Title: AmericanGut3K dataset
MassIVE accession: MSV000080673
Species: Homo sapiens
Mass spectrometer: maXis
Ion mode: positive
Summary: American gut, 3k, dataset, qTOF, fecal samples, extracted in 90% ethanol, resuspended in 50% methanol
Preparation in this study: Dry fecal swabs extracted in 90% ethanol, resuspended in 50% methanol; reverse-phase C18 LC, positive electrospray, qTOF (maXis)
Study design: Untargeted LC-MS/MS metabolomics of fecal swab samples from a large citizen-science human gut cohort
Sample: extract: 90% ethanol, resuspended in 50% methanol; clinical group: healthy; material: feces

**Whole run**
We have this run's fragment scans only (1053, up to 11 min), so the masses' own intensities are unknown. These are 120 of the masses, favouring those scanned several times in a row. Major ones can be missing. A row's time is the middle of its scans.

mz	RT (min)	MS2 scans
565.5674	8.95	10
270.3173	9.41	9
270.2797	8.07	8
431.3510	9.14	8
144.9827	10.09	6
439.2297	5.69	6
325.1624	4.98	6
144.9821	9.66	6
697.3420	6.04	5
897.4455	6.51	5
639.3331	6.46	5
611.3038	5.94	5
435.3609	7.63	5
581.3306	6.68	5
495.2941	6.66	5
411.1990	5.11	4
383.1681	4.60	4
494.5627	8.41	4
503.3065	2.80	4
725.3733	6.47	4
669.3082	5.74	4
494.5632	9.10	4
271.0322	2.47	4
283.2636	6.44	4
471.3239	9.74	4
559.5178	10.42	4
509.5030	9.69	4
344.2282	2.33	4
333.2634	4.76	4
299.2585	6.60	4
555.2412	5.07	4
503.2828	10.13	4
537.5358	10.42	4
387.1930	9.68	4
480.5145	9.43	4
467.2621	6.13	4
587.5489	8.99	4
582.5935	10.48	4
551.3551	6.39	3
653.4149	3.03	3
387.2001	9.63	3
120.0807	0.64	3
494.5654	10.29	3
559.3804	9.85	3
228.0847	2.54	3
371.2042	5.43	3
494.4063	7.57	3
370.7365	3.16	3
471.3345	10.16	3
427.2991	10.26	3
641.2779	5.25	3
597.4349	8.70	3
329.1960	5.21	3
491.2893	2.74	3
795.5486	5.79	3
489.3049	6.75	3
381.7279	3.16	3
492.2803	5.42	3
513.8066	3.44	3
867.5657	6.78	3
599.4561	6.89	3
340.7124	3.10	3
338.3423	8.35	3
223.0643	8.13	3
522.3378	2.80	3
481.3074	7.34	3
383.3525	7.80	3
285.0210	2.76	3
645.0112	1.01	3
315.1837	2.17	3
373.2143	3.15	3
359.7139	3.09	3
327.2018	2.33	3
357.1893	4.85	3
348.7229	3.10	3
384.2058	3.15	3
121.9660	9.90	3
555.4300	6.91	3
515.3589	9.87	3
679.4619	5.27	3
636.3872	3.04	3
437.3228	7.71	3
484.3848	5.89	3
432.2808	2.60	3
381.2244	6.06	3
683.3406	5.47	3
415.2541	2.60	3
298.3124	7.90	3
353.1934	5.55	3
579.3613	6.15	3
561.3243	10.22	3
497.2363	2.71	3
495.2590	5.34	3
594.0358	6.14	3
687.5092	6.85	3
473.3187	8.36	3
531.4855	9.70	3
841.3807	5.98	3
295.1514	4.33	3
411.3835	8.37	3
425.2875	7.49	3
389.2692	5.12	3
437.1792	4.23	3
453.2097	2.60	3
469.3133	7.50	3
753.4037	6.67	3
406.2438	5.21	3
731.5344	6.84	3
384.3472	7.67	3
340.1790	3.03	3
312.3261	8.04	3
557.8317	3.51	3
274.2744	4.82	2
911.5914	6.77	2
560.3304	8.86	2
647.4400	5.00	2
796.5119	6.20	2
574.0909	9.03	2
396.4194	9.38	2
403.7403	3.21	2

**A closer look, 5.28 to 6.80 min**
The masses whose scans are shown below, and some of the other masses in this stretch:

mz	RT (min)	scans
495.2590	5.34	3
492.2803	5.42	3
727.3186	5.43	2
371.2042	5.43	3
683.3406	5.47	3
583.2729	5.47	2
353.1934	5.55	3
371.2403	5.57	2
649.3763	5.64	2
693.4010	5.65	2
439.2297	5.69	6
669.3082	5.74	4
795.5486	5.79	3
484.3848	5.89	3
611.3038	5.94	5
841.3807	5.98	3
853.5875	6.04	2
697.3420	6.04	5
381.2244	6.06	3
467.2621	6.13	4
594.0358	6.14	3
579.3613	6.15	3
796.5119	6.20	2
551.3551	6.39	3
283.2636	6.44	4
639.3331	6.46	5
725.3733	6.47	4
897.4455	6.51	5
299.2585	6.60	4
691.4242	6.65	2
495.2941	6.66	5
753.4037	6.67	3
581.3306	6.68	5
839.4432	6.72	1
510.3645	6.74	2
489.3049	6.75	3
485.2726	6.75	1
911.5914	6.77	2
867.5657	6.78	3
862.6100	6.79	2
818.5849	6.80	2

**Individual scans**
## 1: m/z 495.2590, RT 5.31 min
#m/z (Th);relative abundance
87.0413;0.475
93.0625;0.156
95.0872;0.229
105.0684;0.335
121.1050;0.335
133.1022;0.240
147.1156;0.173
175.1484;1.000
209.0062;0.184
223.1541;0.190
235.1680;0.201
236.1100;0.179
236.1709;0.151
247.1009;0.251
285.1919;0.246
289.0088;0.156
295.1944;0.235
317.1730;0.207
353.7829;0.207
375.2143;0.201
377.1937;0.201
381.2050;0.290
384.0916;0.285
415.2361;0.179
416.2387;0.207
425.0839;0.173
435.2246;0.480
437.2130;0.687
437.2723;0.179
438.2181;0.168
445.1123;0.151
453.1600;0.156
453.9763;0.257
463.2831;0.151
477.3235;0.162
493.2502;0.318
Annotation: Tentative composition C26H39O9+.

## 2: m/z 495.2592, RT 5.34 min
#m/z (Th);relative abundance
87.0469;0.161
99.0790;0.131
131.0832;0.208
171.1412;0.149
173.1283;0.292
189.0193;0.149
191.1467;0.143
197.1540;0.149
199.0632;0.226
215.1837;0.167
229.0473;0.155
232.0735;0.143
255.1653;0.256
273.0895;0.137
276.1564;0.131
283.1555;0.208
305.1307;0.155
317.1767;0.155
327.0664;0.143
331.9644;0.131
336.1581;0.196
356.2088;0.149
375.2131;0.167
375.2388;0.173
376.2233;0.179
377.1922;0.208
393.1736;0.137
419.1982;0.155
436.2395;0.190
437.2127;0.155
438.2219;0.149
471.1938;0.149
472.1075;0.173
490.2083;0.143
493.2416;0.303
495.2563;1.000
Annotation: Tentative composition C24H40NaO9+. A better scan would help confirm this.

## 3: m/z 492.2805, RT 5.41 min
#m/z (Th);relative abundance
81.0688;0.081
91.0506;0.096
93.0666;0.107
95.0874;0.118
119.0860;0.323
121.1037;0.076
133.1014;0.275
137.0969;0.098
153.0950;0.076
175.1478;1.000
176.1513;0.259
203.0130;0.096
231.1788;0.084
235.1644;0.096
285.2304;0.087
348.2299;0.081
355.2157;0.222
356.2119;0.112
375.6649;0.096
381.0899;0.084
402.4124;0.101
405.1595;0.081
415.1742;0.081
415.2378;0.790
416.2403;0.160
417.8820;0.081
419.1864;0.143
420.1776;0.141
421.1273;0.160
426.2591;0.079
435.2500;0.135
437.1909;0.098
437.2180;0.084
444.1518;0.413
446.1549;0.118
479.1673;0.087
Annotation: Composition C23H42NO10+; not identified further. A better scan would help confirm this. Confidence 0.92.
Peaks:
  355.2157 = C22H29NO3+•
  175.1478 = C13H19+
  133.1014 = C10H13+
  119.0860 = C9H11+
  81.0688 = C6H9+

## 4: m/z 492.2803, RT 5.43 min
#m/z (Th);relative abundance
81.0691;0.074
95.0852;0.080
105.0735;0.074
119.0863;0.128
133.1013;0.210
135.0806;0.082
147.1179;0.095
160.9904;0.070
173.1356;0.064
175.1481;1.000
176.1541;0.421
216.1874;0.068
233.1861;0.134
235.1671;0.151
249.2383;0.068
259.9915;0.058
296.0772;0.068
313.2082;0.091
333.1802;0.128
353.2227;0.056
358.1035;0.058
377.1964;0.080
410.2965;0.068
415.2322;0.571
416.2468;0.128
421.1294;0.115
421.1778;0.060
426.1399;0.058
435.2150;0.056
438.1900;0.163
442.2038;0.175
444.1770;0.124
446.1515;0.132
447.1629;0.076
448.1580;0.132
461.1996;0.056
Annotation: Tentative composition C23H42NO10+. A better scan would help confirm this. Confidence 0.79.
Peaks:
  416.2468 = C17H38NO10+
  415.2322 = C21H35O8+
  377.1964 = C21H29O6+
  175.1481 = C13H19+
  135.0806 = C9H11O+
  133.1013 = C10H13+
  119.0863 = C9H11+
  95.0852 = C7H11+
  81.0691 = C6H9+

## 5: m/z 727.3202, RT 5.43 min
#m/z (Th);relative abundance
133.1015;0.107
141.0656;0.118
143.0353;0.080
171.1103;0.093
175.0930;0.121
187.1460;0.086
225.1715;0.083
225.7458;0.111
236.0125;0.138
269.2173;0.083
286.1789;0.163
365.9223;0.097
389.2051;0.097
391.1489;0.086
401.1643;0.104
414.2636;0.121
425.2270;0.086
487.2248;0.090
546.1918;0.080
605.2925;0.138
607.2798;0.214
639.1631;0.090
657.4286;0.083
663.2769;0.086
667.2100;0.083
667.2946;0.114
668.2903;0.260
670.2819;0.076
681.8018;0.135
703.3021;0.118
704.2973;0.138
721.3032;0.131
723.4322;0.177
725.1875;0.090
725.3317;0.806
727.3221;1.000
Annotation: Losses from the precursor: C2H4O2 to 667.2946. Fragments with one fitting formula: 133.1015 C10H13+.

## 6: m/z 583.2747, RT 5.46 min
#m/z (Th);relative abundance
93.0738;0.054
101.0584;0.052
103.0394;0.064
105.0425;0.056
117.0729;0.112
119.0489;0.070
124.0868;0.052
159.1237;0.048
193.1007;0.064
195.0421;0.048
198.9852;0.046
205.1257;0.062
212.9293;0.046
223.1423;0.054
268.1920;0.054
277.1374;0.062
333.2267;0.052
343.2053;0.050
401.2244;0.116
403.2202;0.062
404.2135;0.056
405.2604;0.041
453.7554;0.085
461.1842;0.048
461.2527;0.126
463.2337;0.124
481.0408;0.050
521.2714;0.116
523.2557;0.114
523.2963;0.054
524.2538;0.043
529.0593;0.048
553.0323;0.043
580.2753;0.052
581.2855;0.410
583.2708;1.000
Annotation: Tentative composition C29H43O12+. A better scan would help confirm this.

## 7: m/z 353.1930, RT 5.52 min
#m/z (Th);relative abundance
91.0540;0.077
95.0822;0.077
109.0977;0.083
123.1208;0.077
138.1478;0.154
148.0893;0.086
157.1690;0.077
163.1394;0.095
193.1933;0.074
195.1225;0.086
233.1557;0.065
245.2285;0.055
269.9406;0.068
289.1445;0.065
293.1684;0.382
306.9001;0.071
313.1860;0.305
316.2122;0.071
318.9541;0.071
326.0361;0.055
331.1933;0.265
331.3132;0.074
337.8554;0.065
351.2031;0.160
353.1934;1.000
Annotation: Composition C17H30NaO6+; not identified further. A better scan would help confirm this. Some main peaks are unassigned, so the spectrum may be mixed.

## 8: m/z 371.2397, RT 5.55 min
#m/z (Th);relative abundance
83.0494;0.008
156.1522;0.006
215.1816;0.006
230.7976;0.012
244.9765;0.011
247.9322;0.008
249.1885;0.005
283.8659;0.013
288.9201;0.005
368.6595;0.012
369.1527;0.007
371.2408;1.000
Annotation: Tentative composition C18H36NaO6+. A better scan would help confirm this.

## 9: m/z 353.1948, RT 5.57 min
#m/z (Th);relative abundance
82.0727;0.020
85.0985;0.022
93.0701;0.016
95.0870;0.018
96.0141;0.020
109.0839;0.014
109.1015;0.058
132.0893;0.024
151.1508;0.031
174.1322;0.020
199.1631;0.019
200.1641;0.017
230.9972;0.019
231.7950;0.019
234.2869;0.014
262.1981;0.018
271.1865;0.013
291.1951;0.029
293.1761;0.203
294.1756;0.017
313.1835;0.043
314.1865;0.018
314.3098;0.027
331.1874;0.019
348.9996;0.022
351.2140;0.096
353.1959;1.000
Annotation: Fragments with one fitting formula: 109.1015 C8H13+, 93.0701 C7H9+.

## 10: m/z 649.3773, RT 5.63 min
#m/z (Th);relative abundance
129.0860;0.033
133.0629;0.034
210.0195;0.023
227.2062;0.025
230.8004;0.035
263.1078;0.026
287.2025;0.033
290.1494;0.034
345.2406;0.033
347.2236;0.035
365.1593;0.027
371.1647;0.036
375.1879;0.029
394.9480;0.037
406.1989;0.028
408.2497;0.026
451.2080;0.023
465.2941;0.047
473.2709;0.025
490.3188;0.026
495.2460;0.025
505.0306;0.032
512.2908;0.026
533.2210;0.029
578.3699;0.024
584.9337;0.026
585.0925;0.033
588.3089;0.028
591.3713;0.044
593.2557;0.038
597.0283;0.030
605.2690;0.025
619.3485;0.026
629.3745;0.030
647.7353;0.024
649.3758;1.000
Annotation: Tentative composition C30H58NaO13+. A better scan would help confirm this.

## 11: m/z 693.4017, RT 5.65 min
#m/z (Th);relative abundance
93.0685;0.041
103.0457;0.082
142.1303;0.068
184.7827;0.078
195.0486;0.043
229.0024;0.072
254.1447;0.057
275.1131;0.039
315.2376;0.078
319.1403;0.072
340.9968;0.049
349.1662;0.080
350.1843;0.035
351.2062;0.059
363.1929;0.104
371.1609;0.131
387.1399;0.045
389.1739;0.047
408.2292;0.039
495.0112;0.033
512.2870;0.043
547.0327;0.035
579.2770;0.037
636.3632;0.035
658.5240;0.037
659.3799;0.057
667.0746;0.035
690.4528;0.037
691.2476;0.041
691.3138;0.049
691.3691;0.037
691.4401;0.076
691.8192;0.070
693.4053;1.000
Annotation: Tentative composition C32H62NaO14+. This ion alone may not settle the call.

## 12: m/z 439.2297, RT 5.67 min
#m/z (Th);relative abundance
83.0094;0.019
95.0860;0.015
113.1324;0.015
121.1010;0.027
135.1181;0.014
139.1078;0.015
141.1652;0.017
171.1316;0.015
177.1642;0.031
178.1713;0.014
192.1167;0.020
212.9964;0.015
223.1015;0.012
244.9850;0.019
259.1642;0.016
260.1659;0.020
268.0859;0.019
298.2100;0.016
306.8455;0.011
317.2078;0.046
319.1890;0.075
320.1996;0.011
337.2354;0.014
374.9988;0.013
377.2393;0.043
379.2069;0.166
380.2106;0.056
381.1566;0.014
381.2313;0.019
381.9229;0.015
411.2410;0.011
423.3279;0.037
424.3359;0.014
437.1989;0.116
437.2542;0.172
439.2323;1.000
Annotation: Tentative composition C21H36NaO8+.

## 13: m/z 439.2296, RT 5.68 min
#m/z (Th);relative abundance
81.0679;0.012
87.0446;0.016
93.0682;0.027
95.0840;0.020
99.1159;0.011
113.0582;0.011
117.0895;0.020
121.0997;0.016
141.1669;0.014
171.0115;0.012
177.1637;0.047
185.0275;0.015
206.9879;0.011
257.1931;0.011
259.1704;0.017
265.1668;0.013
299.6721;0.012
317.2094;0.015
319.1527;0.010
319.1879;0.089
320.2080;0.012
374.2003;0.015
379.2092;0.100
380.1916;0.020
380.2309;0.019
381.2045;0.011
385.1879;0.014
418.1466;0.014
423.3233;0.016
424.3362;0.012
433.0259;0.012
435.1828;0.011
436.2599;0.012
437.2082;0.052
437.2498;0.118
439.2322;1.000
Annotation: Tentative composition C21H36NaO8+.

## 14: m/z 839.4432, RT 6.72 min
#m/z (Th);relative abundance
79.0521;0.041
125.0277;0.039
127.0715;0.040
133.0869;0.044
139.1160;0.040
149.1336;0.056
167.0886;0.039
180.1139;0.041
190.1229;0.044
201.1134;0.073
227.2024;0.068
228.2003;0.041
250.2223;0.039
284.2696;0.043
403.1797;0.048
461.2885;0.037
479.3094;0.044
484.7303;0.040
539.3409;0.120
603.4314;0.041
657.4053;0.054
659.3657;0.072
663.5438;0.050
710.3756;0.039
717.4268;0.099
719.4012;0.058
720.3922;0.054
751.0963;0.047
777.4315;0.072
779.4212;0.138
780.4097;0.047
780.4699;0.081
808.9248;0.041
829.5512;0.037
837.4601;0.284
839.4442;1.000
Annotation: Tentative composition C41H68NaO16+. A better scan would help confirm this.

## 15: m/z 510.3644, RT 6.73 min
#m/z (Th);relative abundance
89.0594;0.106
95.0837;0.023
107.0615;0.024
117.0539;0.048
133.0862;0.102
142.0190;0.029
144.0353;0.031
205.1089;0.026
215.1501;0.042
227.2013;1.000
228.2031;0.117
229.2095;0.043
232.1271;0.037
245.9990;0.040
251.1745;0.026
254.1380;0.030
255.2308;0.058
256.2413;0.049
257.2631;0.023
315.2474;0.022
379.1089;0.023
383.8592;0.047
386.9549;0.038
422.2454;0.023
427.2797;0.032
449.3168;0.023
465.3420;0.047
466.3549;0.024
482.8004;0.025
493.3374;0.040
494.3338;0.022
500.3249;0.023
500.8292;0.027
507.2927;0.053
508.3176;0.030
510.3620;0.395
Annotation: Ion C25H52NO9+, likely [M+NH4]+ of C25H48O9; structure open. Confidence 0.74.
Ranked candidates for C25H48O9 [M+NH4]+:
  0.47 CCCCCCCCCCCC(=O)OCCOCCOCCOCCOCCOCCC(=O)O
  0.17 CCCCCCCCCCCC(=O)OCCOCCOCCOCCOCCOCC(=O)OC
  0.36 something else
Peaks:
  510.3620 = C25H52NO9+ precursor
  465.3420 = C24H49O8+
  255.2308 = C16H31O2+
  227.2013 = C14H27O2+
  133.0862 = C6H13O3+
  117.0539 = C5H9O3+
  89.0594 = C4H9O2+

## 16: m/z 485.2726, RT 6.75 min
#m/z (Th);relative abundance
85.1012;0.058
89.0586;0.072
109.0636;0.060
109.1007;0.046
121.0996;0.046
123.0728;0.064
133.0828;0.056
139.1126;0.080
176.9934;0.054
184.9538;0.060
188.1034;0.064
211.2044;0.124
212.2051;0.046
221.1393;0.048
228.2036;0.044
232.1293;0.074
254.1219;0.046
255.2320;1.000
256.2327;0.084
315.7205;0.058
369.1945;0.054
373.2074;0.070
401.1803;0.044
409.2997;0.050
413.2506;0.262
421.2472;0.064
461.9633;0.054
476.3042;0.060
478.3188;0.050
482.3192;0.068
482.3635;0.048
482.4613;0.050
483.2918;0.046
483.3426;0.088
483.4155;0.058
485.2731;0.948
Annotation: Fragments with one fitting formula: 89.0586 C4H9O2+, 85.1012 C6H13+.

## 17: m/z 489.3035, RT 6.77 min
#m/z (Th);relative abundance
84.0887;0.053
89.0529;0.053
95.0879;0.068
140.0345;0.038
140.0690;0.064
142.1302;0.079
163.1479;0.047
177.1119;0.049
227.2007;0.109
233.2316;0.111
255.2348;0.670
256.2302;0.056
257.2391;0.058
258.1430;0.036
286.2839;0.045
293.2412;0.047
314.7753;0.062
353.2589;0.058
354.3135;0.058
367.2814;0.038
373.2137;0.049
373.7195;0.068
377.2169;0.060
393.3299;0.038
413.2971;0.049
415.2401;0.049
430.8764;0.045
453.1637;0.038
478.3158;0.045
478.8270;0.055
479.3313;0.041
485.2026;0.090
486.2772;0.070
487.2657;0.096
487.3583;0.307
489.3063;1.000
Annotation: Fragments with one fitting formula: 163.1479 C12H19+, 140.0345 C6H6NO3+.

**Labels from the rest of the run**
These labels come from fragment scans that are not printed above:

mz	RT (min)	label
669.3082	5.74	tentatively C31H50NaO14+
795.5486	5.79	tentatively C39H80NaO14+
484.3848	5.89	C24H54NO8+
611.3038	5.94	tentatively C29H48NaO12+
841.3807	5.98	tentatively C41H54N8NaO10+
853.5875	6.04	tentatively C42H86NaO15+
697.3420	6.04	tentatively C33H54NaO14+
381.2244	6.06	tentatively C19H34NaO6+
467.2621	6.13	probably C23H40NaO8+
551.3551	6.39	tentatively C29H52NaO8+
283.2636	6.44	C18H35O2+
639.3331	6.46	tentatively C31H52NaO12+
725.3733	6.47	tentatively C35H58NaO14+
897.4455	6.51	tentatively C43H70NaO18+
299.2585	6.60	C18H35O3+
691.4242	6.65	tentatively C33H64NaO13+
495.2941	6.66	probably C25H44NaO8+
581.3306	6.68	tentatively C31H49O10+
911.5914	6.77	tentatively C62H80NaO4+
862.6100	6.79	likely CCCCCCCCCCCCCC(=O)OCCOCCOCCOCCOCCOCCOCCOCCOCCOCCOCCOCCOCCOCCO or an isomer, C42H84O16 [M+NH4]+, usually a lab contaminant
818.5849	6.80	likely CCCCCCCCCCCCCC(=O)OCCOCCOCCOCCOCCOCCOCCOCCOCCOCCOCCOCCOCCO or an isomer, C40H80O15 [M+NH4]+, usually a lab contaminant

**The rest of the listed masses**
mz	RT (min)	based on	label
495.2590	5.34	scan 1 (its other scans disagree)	tentatively C26H39O9+
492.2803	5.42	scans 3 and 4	probably C23H42NO10+
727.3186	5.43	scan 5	unknown
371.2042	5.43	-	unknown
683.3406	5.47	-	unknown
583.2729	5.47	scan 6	tentatively C29H43O12+
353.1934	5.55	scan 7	probably C17H30NaO6+ (the spectrum may be mixed)
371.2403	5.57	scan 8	tentatively C18H36NaO6+
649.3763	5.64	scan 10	tentatively C30H58NaO13+
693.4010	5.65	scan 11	tentatively C32H62NaO14+
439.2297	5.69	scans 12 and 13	tentatively C21H36NaO8+
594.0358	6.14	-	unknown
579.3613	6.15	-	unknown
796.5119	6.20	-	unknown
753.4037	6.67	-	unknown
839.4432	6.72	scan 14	tentatively C41H68NaO16+
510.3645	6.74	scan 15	probably C25H48O9 [M+NH4]+
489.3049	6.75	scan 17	unknown
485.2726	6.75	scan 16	unknown
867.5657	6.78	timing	probably [M+Na]+ of the molecule that gives 862.6100 (C42H84O16), usually a lab contaminant

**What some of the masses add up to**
- At 6.79 min, 2 masses probably come from one molecule, likely CCCCCCCCCCCCCC(=O)OCCOCCOCCOCCOCCOCCOCCOCCOCCOCCOCCOCCOCCOCCO or an isomer (C42H84O16), usually a lab contaminant: 862.6100 [M+NH4]+ and 867.5657 [M+Na]+.